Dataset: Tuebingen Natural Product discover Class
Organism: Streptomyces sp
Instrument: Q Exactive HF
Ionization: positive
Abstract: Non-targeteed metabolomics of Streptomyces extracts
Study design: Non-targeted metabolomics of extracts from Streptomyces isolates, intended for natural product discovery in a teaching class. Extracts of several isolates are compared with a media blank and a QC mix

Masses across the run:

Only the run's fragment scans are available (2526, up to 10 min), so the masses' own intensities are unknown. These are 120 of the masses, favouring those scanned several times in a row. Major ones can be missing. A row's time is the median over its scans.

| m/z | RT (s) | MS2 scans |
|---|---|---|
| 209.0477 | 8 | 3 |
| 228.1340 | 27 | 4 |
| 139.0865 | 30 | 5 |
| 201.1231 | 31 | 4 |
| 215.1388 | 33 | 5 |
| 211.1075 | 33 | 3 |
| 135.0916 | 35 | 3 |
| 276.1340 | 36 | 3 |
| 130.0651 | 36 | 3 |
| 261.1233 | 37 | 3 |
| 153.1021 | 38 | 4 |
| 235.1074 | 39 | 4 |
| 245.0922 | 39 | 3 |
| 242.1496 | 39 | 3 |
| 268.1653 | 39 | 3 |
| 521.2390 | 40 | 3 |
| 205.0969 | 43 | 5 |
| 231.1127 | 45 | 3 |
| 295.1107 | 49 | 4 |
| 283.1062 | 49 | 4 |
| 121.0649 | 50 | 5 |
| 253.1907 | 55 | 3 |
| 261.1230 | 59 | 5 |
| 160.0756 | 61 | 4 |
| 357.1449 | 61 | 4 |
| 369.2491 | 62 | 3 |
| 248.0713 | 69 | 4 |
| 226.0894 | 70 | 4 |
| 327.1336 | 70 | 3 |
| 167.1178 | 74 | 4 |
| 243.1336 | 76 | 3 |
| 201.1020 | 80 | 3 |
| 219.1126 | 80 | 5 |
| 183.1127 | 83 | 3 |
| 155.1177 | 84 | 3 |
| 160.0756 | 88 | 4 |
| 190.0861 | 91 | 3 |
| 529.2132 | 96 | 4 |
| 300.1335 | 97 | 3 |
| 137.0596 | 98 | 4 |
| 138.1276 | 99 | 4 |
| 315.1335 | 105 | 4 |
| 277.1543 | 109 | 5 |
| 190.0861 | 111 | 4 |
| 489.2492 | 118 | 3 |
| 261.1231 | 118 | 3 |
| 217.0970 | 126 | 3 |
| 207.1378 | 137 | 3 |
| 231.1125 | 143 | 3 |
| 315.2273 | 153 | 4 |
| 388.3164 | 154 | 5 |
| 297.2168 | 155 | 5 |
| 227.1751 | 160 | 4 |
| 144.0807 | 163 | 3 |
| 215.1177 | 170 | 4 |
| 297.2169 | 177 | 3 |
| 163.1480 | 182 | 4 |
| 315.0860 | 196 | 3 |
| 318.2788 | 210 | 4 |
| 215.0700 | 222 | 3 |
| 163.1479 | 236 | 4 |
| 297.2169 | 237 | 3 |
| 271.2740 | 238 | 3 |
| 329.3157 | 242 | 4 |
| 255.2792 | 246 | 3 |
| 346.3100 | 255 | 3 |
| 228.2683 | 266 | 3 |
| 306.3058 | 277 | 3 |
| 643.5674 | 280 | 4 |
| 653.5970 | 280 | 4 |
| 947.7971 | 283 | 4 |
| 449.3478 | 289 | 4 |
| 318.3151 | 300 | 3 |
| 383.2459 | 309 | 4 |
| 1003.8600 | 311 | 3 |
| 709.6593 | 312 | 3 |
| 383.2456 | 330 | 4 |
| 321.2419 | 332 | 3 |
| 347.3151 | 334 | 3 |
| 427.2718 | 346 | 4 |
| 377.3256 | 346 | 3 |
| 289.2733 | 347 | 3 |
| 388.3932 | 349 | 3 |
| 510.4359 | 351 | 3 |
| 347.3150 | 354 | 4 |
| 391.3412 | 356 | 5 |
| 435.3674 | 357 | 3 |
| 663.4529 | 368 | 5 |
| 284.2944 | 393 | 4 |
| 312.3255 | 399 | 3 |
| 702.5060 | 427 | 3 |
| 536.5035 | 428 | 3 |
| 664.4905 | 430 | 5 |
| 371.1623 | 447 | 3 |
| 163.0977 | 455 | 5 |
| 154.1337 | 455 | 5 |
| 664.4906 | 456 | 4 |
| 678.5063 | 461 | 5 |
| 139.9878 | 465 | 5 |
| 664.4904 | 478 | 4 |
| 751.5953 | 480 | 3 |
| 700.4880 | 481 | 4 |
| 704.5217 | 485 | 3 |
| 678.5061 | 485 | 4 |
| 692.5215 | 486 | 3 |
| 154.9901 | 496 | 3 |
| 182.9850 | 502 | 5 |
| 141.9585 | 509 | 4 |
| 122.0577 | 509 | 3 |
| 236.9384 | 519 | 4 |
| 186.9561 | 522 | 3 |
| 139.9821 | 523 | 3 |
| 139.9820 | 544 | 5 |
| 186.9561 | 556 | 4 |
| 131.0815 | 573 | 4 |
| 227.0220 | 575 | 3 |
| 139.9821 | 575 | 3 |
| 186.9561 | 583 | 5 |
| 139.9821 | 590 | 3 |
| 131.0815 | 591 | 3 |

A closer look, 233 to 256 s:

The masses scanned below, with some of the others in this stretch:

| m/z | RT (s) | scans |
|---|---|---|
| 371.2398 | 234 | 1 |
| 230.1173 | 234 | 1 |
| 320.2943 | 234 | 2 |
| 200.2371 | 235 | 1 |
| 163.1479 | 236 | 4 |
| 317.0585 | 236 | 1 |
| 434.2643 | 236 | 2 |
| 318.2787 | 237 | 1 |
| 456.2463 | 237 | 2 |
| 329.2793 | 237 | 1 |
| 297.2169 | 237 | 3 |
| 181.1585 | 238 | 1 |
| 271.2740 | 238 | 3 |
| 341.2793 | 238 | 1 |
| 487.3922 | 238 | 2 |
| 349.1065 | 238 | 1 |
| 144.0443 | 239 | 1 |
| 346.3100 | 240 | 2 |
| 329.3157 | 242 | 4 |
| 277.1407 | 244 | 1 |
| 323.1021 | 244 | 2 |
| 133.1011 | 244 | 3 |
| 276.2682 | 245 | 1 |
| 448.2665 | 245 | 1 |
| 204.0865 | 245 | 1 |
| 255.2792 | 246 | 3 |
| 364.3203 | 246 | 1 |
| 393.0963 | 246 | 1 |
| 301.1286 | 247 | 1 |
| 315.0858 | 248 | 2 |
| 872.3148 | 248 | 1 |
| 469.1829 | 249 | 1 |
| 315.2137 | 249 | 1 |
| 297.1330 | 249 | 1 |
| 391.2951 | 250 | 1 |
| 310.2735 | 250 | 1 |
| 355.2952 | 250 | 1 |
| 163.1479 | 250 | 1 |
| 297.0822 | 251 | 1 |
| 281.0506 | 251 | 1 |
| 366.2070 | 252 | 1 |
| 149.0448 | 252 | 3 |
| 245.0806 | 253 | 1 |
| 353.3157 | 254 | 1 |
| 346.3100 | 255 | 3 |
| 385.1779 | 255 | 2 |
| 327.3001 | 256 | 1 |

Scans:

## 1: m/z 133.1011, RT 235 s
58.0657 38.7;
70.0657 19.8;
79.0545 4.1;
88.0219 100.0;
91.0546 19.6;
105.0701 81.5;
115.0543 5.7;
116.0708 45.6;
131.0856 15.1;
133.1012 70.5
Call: Neutral losses: C2H4 to 105.0701, C3H6 to 91.0546. By mass alone: 131.0856 C10H11+, 105.0701 C8H9+, 91.0546 C7H7+. Possible markers: 91.0546 (benzyl or tropylium). No confident formula. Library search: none.

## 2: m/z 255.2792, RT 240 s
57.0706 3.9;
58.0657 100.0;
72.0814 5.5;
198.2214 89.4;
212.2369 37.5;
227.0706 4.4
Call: Tentative composition C16H35N2+.
Structure candidates for C16H34N2 [M+H]+, most likely first: 1,3-dimethyl-2-undecylimidazolidine, CCCCCCCCCCCC1N(C)CCN1C (0.18); none of these (0.82)
Peaks: 58.0657 = C3H8N+; 72.0814 = C4H10N+; 198.2214 = C13H28N+ loss of C3H7N; 212.2369 = C14H30N+ loss of C2H5N

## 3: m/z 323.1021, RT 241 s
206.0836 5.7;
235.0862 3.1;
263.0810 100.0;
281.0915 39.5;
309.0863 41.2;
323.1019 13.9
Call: [M+H]+ of C18H14N2O4; best candidate, uncertain: COC(=O)c1cc2c([nH]c3ccccc32)c(-c2ccc(CO)o2)n1.
Structure candidates for C18H14N2O4 [M+H]+, most likely first: COC(=O)c1cc2c([nH]c3ccccc32)c(-c2ccc(CO)o2)n1 (0.64); none of these (0.36)
Peaks: 263.0810 = C16H11N2O2+ loss of C2H4O2; 281.0915 = C16H13N2O3+ loss of C2H2O; 309.0863 = C17H13N2O4+ loss of CH2; 323.1019 = precursor

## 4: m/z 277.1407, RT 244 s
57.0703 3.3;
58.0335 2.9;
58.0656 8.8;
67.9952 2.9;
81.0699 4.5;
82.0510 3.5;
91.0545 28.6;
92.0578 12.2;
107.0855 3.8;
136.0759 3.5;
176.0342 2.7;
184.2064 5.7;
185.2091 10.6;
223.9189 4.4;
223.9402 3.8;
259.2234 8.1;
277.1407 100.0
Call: Tentative composition C14H22NaO4+. A better scan would help confirm this.

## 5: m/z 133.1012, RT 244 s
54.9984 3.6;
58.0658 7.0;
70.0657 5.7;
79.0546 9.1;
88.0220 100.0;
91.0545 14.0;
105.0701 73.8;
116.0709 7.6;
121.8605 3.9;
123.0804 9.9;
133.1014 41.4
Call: Composition C10H13+; not identified further.

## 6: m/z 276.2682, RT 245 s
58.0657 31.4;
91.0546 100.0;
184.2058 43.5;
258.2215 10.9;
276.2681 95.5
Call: Likely Benzyl-dimethyl-decylammonium, CCCCCCCCCC[N+](C)(C)Cc1ccccc1 or a close isomer (C19H34N, [M]+). Likely class: Benzene and substituted derivatives.
Peaks: 58.0657 = C3H8N+; 91.0546 = C7H7+; 184.2058 = C12H26N+ loss of C7H8; 276.2681 = precursor

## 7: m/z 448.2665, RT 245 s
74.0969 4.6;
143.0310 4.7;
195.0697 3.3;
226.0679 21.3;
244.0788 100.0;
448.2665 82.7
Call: Ion C23H39NNaO6+, likely [M+Na]+ of C23H39NO6; structure open.
Structure candidates for C23H39NO6 [M+Na]+, most likely first: Brasilane A, CC(=O)NC1C(OCC(C)=C2CC(C)(C)CC3C(C)CCC23)OC(CO)C(O)C1O (0.12); Trichaspside A, CC(=O)NC1C(OC2(C)C=CC(C(C)CCC=C(C)C)CC2)OC(CO)C(O)C1O (0.09); CC(=O)NC1C(OC23CCC4CC2C(C)CCC3(C)C4(C)C)OC(CO)C(O)C1O (in silico) (0.07); none of these (0.72)
Peaks: 74.0969 = C4H12N+; 143.0310 = C4H8NaO4+; 226.0679 = C8H13NNaO5+; 244.0788 = C8H15NNaO6+; 448.2665 = precursor

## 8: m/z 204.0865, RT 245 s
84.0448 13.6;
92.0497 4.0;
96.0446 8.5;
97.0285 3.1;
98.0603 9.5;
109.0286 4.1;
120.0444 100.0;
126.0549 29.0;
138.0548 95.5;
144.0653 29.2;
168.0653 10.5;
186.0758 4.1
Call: Tentatively N-acetylglucosamine, CC(=O)NC1C(O)OC(CO)C(O)C1O or a related isomer (C8H15NO6, [M+H-H2O]+). Likely class: Organooxygen compounds.
Structure candidates, most likely first: N-acetylglucosamine, CC(=O)NC1C(O)OC(CO)C(O)C1O as [M+H-H2O]+ (0.27); N-Acetyl-D-Mannosamine, CC(=O)NC(C=O)C(O)C(O)C(O)CO as [M+H-H2O]+ (0.12); CC(=O)NC1C2OCC(O2)C(O)C1O as [M+H]+ (0.10); CC(=O)NC1C(O)C(O)OC(CO)C1O as [M+H-H2O]+ (0.04); none of these (0.47)
Peaks: 84.0448 = C4H6NO+; 92.0497 = C6H6N+; 96.0446 = C5H6NO+; 98.0603 = C5H8NO+; 109.0286 = C6H5O2+; 120.0444 = C7H6NO+; 126.0549 = C6H8NO2+ loss of C2H6O3; 138.0548 = C7H8NO2+; 144.0653 = C6H10NO3+ loss of C2H4O2; 168.0653 = C8H10NO3+ loss of 2 H2O; 186.0758 = C8H12NO4+ loss of H2O

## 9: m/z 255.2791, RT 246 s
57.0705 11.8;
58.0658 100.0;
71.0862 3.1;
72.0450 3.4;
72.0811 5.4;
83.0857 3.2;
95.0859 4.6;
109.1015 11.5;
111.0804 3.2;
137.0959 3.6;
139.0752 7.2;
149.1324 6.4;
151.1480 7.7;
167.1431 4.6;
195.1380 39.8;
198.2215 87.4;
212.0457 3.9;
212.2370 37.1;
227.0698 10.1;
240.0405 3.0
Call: Tentative composition C16H35N2+.
Structure candidates for C16H34N2 [M+H]+, most likely first: 1,3-dimethyl-2-undecylimidazolidine, CCCCCCCCCCCC1N(C)CCN1C (0.18); none of these (0.82)
Peaks: 57.0705 = C4H9+; 58.0658 = C3H8N+; 72.0811 = C4H10N+; 95.0859 = C7H11+; 109.1015 = C8H13+; 198.2215 = C13H28N+ loss of C3H7N; 212.2370 = C14H30N+ loss of C2H5N

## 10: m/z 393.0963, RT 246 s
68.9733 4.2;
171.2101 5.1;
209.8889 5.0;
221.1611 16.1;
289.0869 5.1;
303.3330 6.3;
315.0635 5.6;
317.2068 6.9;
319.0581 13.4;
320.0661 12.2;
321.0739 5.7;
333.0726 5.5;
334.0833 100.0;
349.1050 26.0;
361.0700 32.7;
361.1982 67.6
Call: Composition C22H17O7+; not identified further. A better scan would help confirm this.

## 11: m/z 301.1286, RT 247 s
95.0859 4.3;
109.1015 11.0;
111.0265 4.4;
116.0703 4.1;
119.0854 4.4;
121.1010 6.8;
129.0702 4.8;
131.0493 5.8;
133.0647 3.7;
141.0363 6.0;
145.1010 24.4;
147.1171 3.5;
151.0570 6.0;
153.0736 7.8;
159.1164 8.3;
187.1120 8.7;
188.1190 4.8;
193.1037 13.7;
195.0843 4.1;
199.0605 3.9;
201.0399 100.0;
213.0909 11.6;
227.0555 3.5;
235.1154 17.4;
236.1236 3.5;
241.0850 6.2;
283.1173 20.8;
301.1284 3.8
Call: Ranked ion formulas (unconfirmed): C14H21O7+, score 0.74. If right, neutral C14H20O7, [M+H]+. If C14H21O7+: assigned product ions: 283.1173 C14H19O6+, 201.0399 C8H9O6+, 187.1120 C13H15O+, 159.1164 C12H15+, 145.1010 C11H13+, 131.0493 C9H7O+, 129.0702 C10H9+, 121.1010 C9H13+, 119.0854 C9H11+, 109.1015 C8H13+, 95.0859 C7H11+. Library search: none.

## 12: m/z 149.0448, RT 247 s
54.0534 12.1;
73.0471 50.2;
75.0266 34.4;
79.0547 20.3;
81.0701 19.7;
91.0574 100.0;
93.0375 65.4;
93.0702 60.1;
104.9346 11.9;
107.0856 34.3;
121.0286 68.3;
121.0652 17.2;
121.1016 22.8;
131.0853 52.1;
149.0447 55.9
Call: By mass alone: 79.0547 C6H7+. No confident formula. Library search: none.

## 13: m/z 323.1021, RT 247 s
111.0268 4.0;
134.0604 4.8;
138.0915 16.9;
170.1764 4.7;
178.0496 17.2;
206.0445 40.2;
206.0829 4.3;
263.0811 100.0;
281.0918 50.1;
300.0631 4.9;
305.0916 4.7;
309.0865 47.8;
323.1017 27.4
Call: [M+H]+ of C18H14N2O4; best candidate, uncertain: COC(=O)c1cc2c([nH]c3ccccc32)c(-c2ccc(CO)o2)n1.
Structure candidates for C18H14N2O4 [M+H]+, most likely first: COC(=O)c1cc2c([nH]c3ccccc32)c(-c2ccc(CO)o2)n1 (0.60); none of these (0.40)
Peaks: 134.0604 = C8H8NO+; 178.0496 = C9H8NO3+; 206.0445 = C10H8NO4+; 263.0811 = C16H11N2O2+ loss of C2H4O2; 281.0918 = C16H13N2O3+ loss of C2H2O; 305.0916 = C18H13N2O3+ loss of H2O; 309.0865 = C17H13N2O4+ loss of CH2; 323.1017 = precursor

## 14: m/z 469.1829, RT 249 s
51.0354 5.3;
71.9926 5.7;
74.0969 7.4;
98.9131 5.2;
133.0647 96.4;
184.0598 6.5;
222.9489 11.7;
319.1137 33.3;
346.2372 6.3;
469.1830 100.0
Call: Tentative composition C24H30NaO8+.
Peaks: 133.0647 = C9H9O+; 469.1830 = precursor

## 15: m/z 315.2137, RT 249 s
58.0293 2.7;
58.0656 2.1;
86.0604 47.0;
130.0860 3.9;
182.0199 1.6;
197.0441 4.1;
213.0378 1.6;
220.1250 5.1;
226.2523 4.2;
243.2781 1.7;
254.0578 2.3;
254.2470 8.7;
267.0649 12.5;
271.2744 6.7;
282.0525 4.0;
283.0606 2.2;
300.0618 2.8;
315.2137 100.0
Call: By mass alone: 86.0604 C4H8NO+. No confident formula. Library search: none.

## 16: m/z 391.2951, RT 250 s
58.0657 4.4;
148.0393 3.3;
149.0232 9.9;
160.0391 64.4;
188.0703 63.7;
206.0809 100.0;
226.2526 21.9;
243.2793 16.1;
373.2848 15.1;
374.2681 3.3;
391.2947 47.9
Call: Ion C23H39N2O3+, likely [M+H]+ of C23H38N2O3; structure open. Likely class: Benzene and substituted derivatives.
Structure candidates for C23H38N2O3 [M+H]+, most likely first: CCCCCCCCCCCCNCCCNC(=O)c1ccccc1C(=O)O (in silico) (0.17); none of these (0.83)
Peaks: 58.0657 = C3H8N+; 149.0232 = C8H5O3+; 160.0391 = C9H6NO2+; 188.0703 = C11H10NO2+; 206.0809 = C11H12NO3+; 226.2526 = C15H32N+; 243.2793 = C15H35N2+; 373.2848 = C23H37N2O2+ loss of H2O; 391.2947 = precursor

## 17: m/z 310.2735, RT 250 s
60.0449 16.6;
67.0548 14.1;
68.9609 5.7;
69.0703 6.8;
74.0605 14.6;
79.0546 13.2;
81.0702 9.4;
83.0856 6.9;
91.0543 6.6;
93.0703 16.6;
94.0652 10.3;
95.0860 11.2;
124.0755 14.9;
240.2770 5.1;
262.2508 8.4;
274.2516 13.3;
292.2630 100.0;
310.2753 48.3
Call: Composition C19H36NO2+; not identified further.
Peaks: 60.0449 = C2H6NO+; 67.0548 = C5H7+; 69.0703 = C5H9+; 74.0605 = C3H8NO+; 79.0546 = C6H7+; 81.0702 = C6H9+; 83.0856 = C6H11+; 91.0543 = C7H7+; 93.0703 = C7H9+; 94.0652 = C6H8N+; 95.0860 = C7H11+; 124.0755 = C7H10NO+; 292.2630 = C19H34NO+ loss of H2O; 310.2753 = precursor

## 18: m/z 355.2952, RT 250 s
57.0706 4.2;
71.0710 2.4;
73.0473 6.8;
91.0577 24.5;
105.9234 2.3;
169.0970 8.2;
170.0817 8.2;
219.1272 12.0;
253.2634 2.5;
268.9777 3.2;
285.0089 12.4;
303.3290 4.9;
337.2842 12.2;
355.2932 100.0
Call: Neutral losses: H2O to 337.2842. By mass alone: 170.0817 C8H12NO3+, 169.0970 C8H13N2O2+. No confident formula. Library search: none.

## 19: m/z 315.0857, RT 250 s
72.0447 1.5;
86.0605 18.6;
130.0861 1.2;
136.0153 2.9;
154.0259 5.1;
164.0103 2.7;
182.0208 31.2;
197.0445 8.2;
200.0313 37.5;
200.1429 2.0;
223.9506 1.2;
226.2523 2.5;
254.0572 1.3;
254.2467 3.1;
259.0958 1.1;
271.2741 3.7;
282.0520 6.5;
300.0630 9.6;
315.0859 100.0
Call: Ion C17H15O6+, likely [M+H]+ of C17H14O6; structure open.
Peaks: 154.0259 = C7H6O4+•; 182.0208 = C8H6O5+•; 197.0445 = C9H9O5+; 200.0313 = C8H8O6+•; 282.0520 = C16H10O5+•; 300.0630 = C16H12O6+•; 315.0859 = precursor

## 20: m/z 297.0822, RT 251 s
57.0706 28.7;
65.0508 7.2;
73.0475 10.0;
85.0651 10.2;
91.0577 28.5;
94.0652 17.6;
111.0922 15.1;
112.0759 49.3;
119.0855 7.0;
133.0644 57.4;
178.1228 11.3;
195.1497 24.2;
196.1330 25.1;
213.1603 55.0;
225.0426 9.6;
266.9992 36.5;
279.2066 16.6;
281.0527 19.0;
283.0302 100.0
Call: By mass alone: 112.0759 C6H10NO+, 111.0922 C6H11N2+, 94.0652 C6H8N+, 85.0651 C5H9O+. No confident formula. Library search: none.

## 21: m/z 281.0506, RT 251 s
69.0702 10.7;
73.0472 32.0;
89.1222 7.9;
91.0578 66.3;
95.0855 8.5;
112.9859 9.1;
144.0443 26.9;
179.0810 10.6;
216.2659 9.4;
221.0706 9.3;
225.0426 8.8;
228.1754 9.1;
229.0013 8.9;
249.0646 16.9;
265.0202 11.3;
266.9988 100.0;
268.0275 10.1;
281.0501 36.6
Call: Likely siloxane background ion.

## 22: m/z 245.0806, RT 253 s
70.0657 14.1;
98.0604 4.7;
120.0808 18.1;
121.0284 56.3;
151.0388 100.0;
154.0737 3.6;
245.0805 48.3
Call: By mass alone: 151.0388 C8H7O3+. No confident formula. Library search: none.

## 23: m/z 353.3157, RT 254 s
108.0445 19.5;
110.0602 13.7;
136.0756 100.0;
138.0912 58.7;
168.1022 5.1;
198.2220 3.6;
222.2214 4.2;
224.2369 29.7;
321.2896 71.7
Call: Tentative composition C21H41N2O2+.
Peaks: 108.0445 = C6H6NO+; 110.0602 = C6H8NO+; 136.0756 = C8H10NO+; 138.0912 = C8H12NO+; 168.1022 = C9H14NO2+; 222.2214 = C15H28N+; 224.2369 = C15H30N+; 321.2896 = C20H37N2O+ loss of CH4O

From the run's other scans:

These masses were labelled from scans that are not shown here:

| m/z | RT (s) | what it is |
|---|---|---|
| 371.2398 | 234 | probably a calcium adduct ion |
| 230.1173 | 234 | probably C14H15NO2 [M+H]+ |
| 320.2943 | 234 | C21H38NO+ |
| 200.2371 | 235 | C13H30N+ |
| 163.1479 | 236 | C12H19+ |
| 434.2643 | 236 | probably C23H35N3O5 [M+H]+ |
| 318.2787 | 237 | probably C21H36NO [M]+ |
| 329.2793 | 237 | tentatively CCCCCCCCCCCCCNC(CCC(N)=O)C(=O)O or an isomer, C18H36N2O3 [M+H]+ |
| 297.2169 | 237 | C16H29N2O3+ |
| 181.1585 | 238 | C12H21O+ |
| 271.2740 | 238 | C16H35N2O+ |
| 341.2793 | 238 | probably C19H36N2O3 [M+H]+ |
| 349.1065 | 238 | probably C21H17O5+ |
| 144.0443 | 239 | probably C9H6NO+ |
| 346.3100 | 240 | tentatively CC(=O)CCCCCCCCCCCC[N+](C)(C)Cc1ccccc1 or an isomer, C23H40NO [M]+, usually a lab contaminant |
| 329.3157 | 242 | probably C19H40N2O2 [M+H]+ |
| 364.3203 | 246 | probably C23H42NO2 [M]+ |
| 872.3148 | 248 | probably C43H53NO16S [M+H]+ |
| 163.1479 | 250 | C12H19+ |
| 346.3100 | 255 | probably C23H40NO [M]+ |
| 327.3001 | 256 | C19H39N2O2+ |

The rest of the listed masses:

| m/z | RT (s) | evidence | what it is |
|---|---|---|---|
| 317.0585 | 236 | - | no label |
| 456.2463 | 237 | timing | probably [M+Na]+ of the molecule that gives 434.2643 (C23H35N3O5) |
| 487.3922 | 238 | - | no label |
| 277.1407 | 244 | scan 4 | tentatively C14H22NaO4+ |
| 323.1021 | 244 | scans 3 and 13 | tentatively COC(=O)c1cc2c([nH]c3ccccc32)c(-c2ccc(CO)o2)n1, C18H14N2O4 [M+H]+ |
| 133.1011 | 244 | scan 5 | probably C10H13+ |
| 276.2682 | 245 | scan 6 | likely Benzyl-dimethyl-decylammonium or an isomer, C19H34N [M]+, usually a lab contaminant |
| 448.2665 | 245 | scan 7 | probably C23H39NO6 [M+Na]+ |
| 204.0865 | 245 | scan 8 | tentatively N-acetylglucosamine or an isomer, C8H15NO6 [M+H-H2O]+ |
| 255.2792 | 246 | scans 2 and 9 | tentatively C16H35N2+ |
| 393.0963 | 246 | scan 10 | probably C22H17O7+ |
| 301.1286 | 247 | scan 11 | no label |
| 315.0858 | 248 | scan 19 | probably C17H14O6 [M+H]+ |
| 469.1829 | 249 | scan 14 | tentatively C24H30NaO8+ |
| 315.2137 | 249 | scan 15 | no label |
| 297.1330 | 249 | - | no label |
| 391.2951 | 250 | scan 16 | probably C23H38N2O3 [M+H]+ |
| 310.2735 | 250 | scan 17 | C19H36NO2+ |
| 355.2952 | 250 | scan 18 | no label |
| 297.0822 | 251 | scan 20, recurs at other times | no label (perhaps background, or a peak's tail) |
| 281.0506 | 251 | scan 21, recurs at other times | probably a siloxane background ion (perhaps background, or a peak's tail) |
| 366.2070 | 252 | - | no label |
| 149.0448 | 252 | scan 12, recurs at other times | no label (perhaps background, or a peak's tail) |
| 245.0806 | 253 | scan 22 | no label |
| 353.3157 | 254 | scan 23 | tentatively C21H41N2O2+ |
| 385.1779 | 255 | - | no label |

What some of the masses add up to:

- At 236 s, 2 masses probably come from one molecule, C23H35N3O5: 434.2643 [M+H]+ and 456.2463 [M+Na]+.